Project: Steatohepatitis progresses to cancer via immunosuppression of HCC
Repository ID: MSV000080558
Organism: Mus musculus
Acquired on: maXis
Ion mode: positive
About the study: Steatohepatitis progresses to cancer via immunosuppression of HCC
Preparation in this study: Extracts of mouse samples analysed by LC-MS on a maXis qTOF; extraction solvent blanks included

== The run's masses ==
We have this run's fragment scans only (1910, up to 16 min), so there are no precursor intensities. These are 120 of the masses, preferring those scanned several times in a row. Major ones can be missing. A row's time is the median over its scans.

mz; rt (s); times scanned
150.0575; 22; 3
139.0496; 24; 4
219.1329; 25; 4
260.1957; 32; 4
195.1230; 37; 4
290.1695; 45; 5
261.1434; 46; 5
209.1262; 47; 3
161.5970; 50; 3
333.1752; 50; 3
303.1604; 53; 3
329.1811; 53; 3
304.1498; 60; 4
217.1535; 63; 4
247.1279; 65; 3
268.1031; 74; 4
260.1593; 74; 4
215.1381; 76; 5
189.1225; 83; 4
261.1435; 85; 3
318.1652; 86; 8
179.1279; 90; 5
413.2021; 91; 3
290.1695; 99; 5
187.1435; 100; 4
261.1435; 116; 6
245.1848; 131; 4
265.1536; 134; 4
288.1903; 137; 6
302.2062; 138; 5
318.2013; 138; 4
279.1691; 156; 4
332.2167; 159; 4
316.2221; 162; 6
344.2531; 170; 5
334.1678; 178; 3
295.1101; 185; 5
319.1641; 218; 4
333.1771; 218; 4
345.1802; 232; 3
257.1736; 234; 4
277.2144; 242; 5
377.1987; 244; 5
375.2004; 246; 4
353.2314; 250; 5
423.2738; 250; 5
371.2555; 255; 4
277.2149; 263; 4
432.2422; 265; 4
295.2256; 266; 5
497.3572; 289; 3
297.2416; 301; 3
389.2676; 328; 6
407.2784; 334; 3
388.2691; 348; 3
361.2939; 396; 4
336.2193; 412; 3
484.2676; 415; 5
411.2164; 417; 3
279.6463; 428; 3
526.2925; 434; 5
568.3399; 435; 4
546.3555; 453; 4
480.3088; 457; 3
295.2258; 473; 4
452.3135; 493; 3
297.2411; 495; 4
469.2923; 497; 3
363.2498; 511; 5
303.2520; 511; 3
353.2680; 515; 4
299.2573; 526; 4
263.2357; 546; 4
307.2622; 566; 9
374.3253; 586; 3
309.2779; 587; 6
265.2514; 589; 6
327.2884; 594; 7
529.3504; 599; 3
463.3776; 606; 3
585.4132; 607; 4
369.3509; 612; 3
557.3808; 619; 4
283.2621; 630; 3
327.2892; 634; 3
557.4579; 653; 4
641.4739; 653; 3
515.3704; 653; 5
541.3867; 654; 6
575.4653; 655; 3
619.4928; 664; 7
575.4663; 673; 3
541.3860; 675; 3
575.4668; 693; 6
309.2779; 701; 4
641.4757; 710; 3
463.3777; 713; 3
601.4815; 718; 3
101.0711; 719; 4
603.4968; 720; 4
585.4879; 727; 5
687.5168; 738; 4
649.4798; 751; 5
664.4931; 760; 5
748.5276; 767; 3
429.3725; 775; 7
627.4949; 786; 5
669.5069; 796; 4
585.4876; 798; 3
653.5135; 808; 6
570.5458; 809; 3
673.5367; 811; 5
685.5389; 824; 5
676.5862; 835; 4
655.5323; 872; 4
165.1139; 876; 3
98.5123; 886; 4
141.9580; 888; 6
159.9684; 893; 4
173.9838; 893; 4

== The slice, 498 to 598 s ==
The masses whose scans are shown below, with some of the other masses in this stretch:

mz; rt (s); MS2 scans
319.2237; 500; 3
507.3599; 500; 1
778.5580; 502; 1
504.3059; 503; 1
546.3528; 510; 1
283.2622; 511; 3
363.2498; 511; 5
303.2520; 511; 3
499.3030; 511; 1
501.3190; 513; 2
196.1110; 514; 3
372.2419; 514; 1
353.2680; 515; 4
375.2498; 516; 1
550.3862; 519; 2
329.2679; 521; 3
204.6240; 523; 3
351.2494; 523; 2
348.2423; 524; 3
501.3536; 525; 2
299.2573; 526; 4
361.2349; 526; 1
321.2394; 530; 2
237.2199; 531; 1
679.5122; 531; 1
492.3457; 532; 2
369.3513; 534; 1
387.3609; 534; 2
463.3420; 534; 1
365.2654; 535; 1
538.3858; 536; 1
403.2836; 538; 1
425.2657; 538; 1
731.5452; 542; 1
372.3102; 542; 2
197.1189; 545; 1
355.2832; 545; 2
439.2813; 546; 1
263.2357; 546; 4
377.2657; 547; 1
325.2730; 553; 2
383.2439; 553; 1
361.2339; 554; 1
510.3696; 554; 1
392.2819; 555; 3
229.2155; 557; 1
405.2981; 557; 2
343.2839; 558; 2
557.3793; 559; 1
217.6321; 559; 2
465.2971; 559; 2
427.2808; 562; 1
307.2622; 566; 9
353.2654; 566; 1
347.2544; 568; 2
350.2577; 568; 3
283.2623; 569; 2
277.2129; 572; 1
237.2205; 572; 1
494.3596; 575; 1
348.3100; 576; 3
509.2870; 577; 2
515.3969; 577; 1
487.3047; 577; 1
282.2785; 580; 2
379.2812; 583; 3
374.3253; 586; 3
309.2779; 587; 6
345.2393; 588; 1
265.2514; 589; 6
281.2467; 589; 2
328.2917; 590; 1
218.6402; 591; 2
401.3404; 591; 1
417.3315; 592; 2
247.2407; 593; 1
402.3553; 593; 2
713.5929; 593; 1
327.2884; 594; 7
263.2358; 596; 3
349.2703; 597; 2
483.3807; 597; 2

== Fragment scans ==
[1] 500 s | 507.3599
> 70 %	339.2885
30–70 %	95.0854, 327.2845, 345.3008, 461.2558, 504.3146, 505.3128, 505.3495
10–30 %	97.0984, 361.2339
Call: Fragments with one fitting formula: 95.0854 C7H11+.

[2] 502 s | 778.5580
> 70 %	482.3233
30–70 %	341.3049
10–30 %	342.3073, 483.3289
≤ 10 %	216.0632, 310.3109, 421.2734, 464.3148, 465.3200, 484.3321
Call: Ion formula probably C41H81NO10P+. Class: Glycerophospholipids.
Peaks:
341.3049 C21H41O3+
464.3148 C23H47NO6P+
482.3233 C23H49NO7P+

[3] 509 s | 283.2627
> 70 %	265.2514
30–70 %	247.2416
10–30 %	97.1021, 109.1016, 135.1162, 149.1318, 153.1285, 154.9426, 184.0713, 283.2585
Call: Composition C18H35O2+; not identified further.
Peaks:
97.1021 C7H13+
109.1016 C8H13+
135.1162 C10H15+
149.1318 C11H17+
247.2416 C18H31+ loss of 2 H2O
265.2514 C18H33O+ loss of H2O

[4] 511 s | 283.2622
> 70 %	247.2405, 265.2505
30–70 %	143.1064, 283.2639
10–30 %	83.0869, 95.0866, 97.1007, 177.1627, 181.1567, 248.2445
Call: Ion C18H35O2+, likely [M+H]+ of C18H34O2; structure open.
Peaks:
97.1007 C7H13+
143.1064 C8H15O2+
247.2405 C18H31+ loss of 2 H2O
265.2505 C18H33O+ loss of H2O
283.2639 C18H35O2+ precursor

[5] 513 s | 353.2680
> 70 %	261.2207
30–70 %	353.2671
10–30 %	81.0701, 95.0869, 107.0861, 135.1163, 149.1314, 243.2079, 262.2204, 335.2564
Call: Composition C21H37O4+; not identified further. Class: Fatty Acyls.
Peaks:
81.0701 C6H9+
107.0861 C8H11+
135.1163 C10H15+
149.1314 C11H17+
261.2207 C18H29O+ loss of C3H8O3
335.2564 C21H35O3+ loss of H2O
353.2671 C21H37O4+ precursor

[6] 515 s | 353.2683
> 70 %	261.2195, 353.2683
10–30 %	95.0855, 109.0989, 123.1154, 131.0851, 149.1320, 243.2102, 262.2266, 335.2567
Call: Composition C21H37O4+; not identified further.
Peaks:
95.0855 C7H11+
123.1154 C9H15+
131.0851 C10H11+
149.1320 C11H17+
243.2102 C18H27+
261.2195 C18H29O+ loss of C3H8O3
262.2266 C18H30O+•
335.2567 C21H35O3+ loss of H2O
353.2683 C21H37O4+ precursor

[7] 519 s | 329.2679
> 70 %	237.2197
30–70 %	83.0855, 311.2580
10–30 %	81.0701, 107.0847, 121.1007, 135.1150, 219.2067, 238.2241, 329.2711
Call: Composition C19H37O4+; not identified further.
Peaks:
81.0701 C6H9+
83.0855 C6H11+
107.0847 C8H11+
121.1007 C9H13+
237.2197 C16H29O+ loss of C3H8O3
311.2580 C19H35O3+ loss of H2O
329.2711 C19H37O4+ precursor

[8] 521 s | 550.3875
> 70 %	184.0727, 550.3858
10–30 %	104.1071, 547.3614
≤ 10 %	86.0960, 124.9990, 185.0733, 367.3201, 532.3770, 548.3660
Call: LPC 20:1, C28H56NO7P, [M+H]+; lysophosphatidylcholine by its class-specific fragments. Double-bond position and branching are not determined.
Peaks:
104.1071 C5H14NO+
124.9990 C2H6O4P+
184.0727 C5H15NO4P+
367.3201 C23H43O3+
532.3770 C28H55NO6P+ loss of H2O
550.3858 C28H57NO7P+ precursor

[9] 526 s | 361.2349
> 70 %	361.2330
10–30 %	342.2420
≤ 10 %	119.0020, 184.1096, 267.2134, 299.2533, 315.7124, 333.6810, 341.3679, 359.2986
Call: Ion formula probably C20H34NaO4+. A better scan would help confirm this.

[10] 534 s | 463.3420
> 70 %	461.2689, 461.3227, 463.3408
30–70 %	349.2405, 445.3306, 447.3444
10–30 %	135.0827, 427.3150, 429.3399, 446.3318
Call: Ion formula probably C28H47O5+.

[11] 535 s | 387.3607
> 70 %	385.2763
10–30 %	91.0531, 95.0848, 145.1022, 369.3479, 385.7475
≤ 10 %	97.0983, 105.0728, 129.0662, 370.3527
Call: Ion formula probably C27H47O+.

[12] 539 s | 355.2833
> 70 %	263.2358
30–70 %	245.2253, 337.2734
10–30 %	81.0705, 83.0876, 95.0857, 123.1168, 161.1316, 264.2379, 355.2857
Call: Lipid MG 18:2 (C21H38O4, [M+H]+), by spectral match. Compound class: monoacylglycerol.
Peaks:
81.0705 C6H9+
95.0857 C7H11+
123.1168 C9H15+
161.1316 C12H17+
245.2253 C18H29+
263.2358 C18H31O+ loss of C3H8O3
337.2734 C21H37O3+ loss of H2O
355.2857 C21H39O4+ precursor

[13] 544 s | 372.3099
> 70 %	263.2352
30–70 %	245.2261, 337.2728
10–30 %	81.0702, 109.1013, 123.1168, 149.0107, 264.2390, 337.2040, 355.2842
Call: Comes out with scan 12, and the two masses fit one molecule, C21H38O4, as [M+H]+ there and [M+NH4]+ here. That would make the ion C21H42NO4+.
Peaks:
81.0702 C6H9+
109.1013 C8H13+
123.1168 C9H15+
245.2261 C18H29+
263.2352 C18H31O+
337.2728 C21H37O3+ loss of H2O + NH3
355.2842 C21H39O4+ loss of NH3

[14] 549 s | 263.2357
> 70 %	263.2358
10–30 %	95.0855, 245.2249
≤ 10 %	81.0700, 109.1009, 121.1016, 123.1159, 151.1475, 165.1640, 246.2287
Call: Composition C18H31O+; not identified further. Class: Fatty Acyls. Possibly formed in the source.
Peaks:
81.0700 C6H9+
95.0855 C7H11+
109.1009 C8H13+
121.1016 C9H13+
123.1159 C9H15+
151.1475 C11H19+
165.1640 C12H21+ loss of C6H10O
245.2249 C18H29+ loss of H2O
263.2358 C18H31O+ precursor

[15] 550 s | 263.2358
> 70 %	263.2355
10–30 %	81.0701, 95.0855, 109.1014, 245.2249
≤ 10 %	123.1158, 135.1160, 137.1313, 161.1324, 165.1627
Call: Composition C18H31O+; not identified further. Possibly formed in the source.
Peaks:
81.0701 C6H9+
95.0855 C7H11+
109.1014 C8H13+
123.1158 C9H15+
135.1160 C10H15+
137.1313 C10H17+
161.1324 C12H17+
165.1627 C12H21+ loss of C6H10O
245.2249 C18H29+ loss of H2O
263.2355 C18H31O+ precursor

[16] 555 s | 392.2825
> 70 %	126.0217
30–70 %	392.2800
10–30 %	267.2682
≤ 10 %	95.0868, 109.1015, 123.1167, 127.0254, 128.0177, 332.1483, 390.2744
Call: Ion C20H42NO4S+, likely [M+H]+ of C20H41NO4S; structure open. Class: Fatty Acyls.
Peaks:
109.1015 C8H13+
126.0217 C2H8NO3S+
267.2682 C18H35O+
392.2800 C20H42NO4S+ precursor
Chance of each structure for C20H41NO4S [M+H]+:
Tau-C18:0, CCCCCCCCCCCCCCCCCC(=O)NCCS(=O)(=O)O: 26%
not listed: 74%

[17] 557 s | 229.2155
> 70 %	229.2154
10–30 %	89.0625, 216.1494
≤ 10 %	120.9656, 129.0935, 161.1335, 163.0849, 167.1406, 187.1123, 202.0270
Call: Ion formula probably C14H29O2+.

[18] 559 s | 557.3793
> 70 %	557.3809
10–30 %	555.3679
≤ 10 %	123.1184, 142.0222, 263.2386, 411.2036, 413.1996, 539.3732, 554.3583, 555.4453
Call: Unassigned.

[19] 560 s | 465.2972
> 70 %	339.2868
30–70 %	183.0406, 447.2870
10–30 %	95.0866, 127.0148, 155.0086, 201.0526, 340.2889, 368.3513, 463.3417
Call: Ion C23H46O7P+, likely [M+H]+ of C23H45O7P; structure open. Class: Glycerophospholipids.
Peaks:
127.0148 C2H8O4P+
183.0406 C5H12O5P+
339.2868 C21H39O3+
447.2870 C23H44O6P+ loss of H2O
Chance of each structure for C23H45O7P [M+H]+:
CCCCCCCCC=CCCCCCCCC(=O)OCC(O)COP(=O)(O)OCC: 50%
CCCCCCCCC=CCCCCCCCC(=O)OCC(O)COP(=O)(OC)OC: 18%
not listed: 32%

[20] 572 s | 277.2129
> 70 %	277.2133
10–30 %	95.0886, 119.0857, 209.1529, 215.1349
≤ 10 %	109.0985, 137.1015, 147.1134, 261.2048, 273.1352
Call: Composition C16H30NaO2+; not identified further. Another ion of the same compound would help confirm this.

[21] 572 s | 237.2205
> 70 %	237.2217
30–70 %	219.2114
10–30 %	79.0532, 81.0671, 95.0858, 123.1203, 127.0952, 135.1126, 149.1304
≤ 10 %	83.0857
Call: Composition C16H29O+; not identified further. Possibly formed in the source.

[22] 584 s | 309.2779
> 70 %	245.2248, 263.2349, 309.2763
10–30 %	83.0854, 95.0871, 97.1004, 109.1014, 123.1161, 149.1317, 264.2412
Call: Ion C20H37O2+, likely [M+H]+ of C20H36O2; structure open. Class: Fatty Acyls.
Peaks:
83.0854 C6H11+
97.1004 C7H13+
109.1014 C8H13+
123.1161 C9H15+
149.1317 C11H17+
245.2248 C18H29+
263.2349 C18H31O+ loss of C2H6O
309.2763 C20H37O2+ precursor

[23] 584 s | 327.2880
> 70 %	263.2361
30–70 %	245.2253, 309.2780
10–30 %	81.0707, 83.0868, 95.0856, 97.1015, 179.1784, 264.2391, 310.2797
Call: Composition C20H39O3+; not identified further. Class: Fatty Acyls.
Peaks:
81.0707 C6H9+
95.0856 C7H11+
97.1015 C7H13+
179.1784 C13H23+
245.2253 C18H29+
263.2361 C18H31O+
309.2780 C20H37O2+ loss of H2O

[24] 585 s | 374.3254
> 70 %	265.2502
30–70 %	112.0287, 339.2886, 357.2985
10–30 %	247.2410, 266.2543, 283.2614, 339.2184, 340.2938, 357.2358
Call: [M+NH4]+ of MG 18:1, C21H40O4.
Peaks:
247.2410 C18H31+
265.2502 C18H33O+
283.2614 C18H35O2+ loss of C3H9NO2
339.2886 C21H39O3+ loss of H2O + NH3
357.2985 C21H41O4+ loss of NH3

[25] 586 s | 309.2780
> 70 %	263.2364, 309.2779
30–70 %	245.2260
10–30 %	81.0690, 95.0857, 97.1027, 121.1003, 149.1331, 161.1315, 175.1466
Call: Ion C20H37O2+, likely [M+H]+ of C20H36O2; structure open. Class: Fatty Acyls.
Peaks:
81.0690 C6H9+
95.0857 C7H11+
121.1003 C9H13+
149.1331 C11H17+
161.1315 C12H17+
245.2260 C18H29+
263.2364 C18H31O+ loss of C2H6O
309.2779 C20H37O2+ precursor

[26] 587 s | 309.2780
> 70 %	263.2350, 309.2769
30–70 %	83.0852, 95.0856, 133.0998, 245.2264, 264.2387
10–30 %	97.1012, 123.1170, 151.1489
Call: Ion C20H37O2+, likely [M+H]+ of C20H36O2; structure open. Class: Fatty Acyls.
Peaks:
83.0852 C6H11+
95.0856 C7H11+
97.1012 C7H13+
123.1170 C9H15+
133.0998 C10H13+
151.1489 C11H19+
245.2264 C18H29+
263.2350 C18H31O+ loss of C2H6O
309.2769 C20H37O2+ precursor

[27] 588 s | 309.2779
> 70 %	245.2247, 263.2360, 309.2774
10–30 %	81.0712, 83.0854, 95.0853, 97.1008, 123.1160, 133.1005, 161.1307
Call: Ion C20H37O2+, likely [M+H]+ of C20H36O2; structure open. Class: Fatty Acyls.
Peaks:
83.0854 C6H11+
95.0853 C7H11+
97.1008 C7H13+
123.1160 C9H15+
133.1005 C10H13+
245.2247 C18H29+
263.2360 C18H31O+ loss of C2H6O
309.2774 C20H37O2+ precursor

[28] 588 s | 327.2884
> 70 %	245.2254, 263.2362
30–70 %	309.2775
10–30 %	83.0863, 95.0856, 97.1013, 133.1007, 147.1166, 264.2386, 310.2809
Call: Level 3: related to MG 18:2, with -CO (-27.9949 Da). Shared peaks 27, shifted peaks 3. That gives C20H38O3 ([M+H]+). The formula is firmer than the structure.
Peaks:
83.0863 C6H11+
95.0856 C7H11+
97.1013 C7H13+
133.1007 C10H13+
147.1166 C11H15+
245.2254 C18H29+
263.2362 C18H31O+
309.2775 C20H37O2+ loss of H2O

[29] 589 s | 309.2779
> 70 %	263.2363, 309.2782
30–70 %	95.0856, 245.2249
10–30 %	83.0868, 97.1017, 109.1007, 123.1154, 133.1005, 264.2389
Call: Ion C20H37O2+, likely [M+H]+ of C20H36O2; structure open. Class: Fatty Acyls.
Peaks:
95.0856 C7H11+
97.1017 C7H13+
109.1007 C8H13+
123.1154 C9H15+
133.1005 C10H13+
245.2249 C18H29+
263.2363 C18H31O+ loss of C2H6O
309.2782 C20H37O2+ precursor

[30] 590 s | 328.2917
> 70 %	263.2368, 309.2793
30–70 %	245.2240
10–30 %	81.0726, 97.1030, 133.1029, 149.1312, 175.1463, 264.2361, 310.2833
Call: Ion formula probably C20H39O3+. What was isolated is the M+1 isotope of that ion.

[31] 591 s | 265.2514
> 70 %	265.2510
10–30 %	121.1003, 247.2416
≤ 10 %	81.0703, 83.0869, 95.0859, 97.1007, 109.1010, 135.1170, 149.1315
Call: Composition C18H33O+; not identified further. Class: Fatty Acyls. Possibly formed in the source.
Peaks:
81.0703 C6H9+
95.0859 C7H11+
97.1007 C7H13+
109.1010 C8H13+
121.1003 C9H13+
135.1170 C10H15+
149.1315 C11H17+
247.2416 C18H31+ loss of H2O
265.2510 C18H33O+ precursor

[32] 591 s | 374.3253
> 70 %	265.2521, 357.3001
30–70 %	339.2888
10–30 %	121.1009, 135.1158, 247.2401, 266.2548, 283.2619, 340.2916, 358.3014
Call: [M+NH4]+ of MG 18:1, C21H40O4.
Peaks:
121.1009 C9H13+
135.1158 C10H15+
247.2401 C18H31+
265.2521 C18H33O+
283.2619 C18H35O2+ loss of C3H9NO2
339.2888 C21H39O3+ loss of H2O + NH3
357.3001 C21H41O4+ loss of NH3

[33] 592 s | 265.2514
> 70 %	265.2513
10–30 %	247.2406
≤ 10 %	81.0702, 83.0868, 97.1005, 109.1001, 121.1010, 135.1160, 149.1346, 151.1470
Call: Composition C18H33O+; not identified further. Class: Fatty Acyls. Possibly formed in the source.
Peaks:
81.0702 C6H9+
97.1005 C7H13+
109.1001 C8H13+
121.1010 C9H13+
135.1160 C10H15+
151.1470 C11H19+
247.2406 C18H31+ loss of H2O
265.2513 C18H33O+ precursor

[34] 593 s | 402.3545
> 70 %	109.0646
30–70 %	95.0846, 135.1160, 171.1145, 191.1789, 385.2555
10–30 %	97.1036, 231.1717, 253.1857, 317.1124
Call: Fragments with one fitting formula: 135.1160 C10H15+.

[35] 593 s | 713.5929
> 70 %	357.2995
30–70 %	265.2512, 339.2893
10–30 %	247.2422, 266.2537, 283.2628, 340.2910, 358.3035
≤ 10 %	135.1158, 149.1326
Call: Composition C42H81O8+; not identified further. Class: Glycerolipids.
Peaks:
135.1158 C10H15+
149.1326 C11H17+
247.2422 C18H31+
265.2512 C18H33O+
283.2628 C18H35O2+
339.2893 C21H39O3+
357.2995 C21H41O4+

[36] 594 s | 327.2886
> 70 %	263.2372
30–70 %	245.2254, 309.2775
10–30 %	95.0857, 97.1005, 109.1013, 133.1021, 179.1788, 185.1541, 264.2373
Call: Composition C20H39O3+; not identified further. Class: Fatty Acyls.
Peaks:
95.0857 C7H11+
97.1005 C7H13+
109.1013 C8H13+
133.1021 C10H13+
179.1788 C13H23+
185.1541 C11H21O2+
245.2254 C18H29+
263.2372 C18H31O+
309.2775 C20H37O2+ loss of H2O

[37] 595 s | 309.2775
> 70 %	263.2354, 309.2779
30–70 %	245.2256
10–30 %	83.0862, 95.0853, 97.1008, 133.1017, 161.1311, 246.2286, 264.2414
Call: [M+H]+ of FA 18:2 ethyl ester, C20H36O2; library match, given at the level the spectrum supports.
Peaks:
83.0862 C6H11+
95.0853 C7H11+
97.1008 C7H13+
133.1017 C10H13+
161.1311 C12H17+
245.2256 C18H29+
263.2354 C18H31O+ loss of C2H6O
309.2779 C20H37O2+ precursor

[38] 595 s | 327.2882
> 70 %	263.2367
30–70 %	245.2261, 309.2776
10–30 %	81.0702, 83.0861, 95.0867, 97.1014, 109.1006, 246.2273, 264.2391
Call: Composition C20H39O3+; not identified further. Class: Fatty Acyls.
Peaks:
81.0702 C6H9+
83.0861 C6H11+
97.1014 C7H13+
109.1006 C8H13+
245.2261 C18H29+
263.2367 C18H31O+
309.2776 C20H37O2+ loss of H2O

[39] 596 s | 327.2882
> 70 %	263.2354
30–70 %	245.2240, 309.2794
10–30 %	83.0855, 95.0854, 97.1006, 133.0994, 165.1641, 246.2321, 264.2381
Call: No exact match. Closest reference: MG 18:2 ([M+H]+ 355.2843), shifted by -27.9949 (-CO). (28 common, 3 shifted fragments) That gives C20H38O3 ([M+H]+). The formula is firmer than the structure.
Peaks:
83.0855 C6H11+
95.0854 C7H11+
97.1006 C7H13+
165.1641 C12H21+
245.2240 C18H29+
246.2321 C18H30+•
263.2354 C18H31O+
309.2794 C20H37O2+ loss of H2O

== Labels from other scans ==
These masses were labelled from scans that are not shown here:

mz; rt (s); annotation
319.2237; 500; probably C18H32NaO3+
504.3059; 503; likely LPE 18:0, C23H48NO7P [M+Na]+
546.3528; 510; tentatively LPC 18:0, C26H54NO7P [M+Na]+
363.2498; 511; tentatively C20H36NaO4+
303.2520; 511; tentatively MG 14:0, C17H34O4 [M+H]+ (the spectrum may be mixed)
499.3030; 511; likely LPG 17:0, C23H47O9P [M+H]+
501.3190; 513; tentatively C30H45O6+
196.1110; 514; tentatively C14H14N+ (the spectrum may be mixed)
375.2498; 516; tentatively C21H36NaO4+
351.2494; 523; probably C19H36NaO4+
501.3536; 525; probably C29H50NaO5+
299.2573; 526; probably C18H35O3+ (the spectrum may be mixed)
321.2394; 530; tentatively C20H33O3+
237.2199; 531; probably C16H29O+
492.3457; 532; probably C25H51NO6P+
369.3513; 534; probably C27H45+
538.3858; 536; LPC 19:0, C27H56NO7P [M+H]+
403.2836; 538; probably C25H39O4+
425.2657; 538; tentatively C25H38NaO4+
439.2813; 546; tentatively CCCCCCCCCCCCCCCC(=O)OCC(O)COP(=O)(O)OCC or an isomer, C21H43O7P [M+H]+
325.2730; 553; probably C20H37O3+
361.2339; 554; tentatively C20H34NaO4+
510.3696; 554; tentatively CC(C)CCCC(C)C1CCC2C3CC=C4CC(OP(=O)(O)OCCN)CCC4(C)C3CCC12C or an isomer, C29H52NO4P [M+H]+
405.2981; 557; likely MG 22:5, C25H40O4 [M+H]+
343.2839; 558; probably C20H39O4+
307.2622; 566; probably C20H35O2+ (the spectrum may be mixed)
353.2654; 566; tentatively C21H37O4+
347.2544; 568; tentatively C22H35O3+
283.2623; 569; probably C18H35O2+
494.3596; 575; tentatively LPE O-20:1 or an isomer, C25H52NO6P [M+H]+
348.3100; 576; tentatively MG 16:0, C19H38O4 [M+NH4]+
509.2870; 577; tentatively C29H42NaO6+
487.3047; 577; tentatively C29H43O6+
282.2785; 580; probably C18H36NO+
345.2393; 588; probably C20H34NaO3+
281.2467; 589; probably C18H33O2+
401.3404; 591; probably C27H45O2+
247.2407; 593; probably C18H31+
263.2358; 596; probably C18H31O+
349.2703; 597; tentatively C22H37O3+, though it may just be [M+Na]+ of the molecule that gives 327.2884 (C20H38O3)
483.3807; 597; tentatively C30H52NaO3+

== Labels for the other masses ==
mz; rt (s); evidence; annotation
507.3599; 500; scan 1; unassigned
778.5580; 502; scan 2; tentatively C41H81NO10P+
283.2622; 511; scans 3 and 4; probably C18H34O2 [M+H]+
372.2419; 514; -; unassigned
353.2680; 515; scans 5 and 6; C21H37O4+
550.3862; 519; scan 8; LPC 20:1, C28H56NO7P [M+H]+
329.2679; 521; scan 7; C19H37O4+
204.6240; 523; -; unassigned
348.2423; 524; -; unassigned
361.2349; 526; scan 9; tentatively C20H34NaO4+
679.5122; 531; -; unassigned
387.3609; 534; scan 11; tentatively C27H47O+
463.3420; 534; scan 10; tentatively C28H47O5+
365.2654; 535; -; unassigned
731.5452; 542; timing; probably [2M+Na]+ of the molecule that gives 355.2832 (putatively MG 18:2)
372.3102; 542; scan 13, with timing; probably [M+NH4]+ of the molecule that gives 355.2832 (putatively MG 18:2)
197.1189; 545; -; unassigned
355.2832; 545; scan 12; putatively MG 18:2, C21H38O4 [M+H]+
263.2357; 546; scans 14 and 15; C18H31O+
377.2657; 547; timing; probably [M+Na]+ of the molecule that gives 355.2832 (putatively MG 18:2)
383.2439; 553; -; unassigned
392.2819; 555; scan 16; probably C20H41NO4S [M+H]+
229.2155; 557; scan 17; tentatively C14H29O2+
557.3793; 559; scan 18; unassigned
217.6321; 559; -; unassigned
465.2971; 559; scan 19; probably C23H45O7P [M+H]+
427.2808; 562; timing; probably [M+Na]+ of the molecule that gives 405.2981 (likely MG 22:5)
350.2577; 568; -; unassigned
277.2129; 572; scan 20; probably C16H30NaO2+
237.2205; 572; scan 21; probably C16H29O+
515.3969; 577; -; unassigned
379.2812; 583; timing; probably [M+Na]+ of the molecule that gives 374.3253 (MG 18:1)
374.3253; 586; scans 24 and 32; MG 18:1, C21H40O4 [M+NH4]+
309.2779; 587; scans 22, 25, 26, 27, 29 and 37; putatively FA 18:2 ethyl ester, C20H36O2 [M+H]+
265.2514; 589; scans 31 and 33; C18H33O+
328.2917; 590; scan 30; perhaps an isotope peak of C20H39O3+
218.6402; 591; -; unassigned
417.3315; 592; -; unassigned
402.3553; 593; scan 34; unassigned
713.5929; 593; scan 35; C42H81O8+
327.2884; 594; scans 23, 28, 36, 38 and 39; probably C20H38O3 [M+H]+

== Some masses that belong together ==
- At 545 s, 4 masses probably come from one molecule, putatively MG 18:2 (C21H38O4): 355.2832 [M+H]+, 377.2657 [M+Na]+, 372.3102 [M+NH4]+ and 731.5452 [2M+Na]+.
- At 557 s, 2 masses probably come from one molecule, likely MG 22:5 (C25H40O4): 405.2981 [M+H]+ and 427.2808 [M+Na]+.
- At 586 s, 2 masses probably come from one molecule, MG 18:1 (C21H40O4): 374.3253 [M+NH4]+ and 379.2812 [M+Na]+.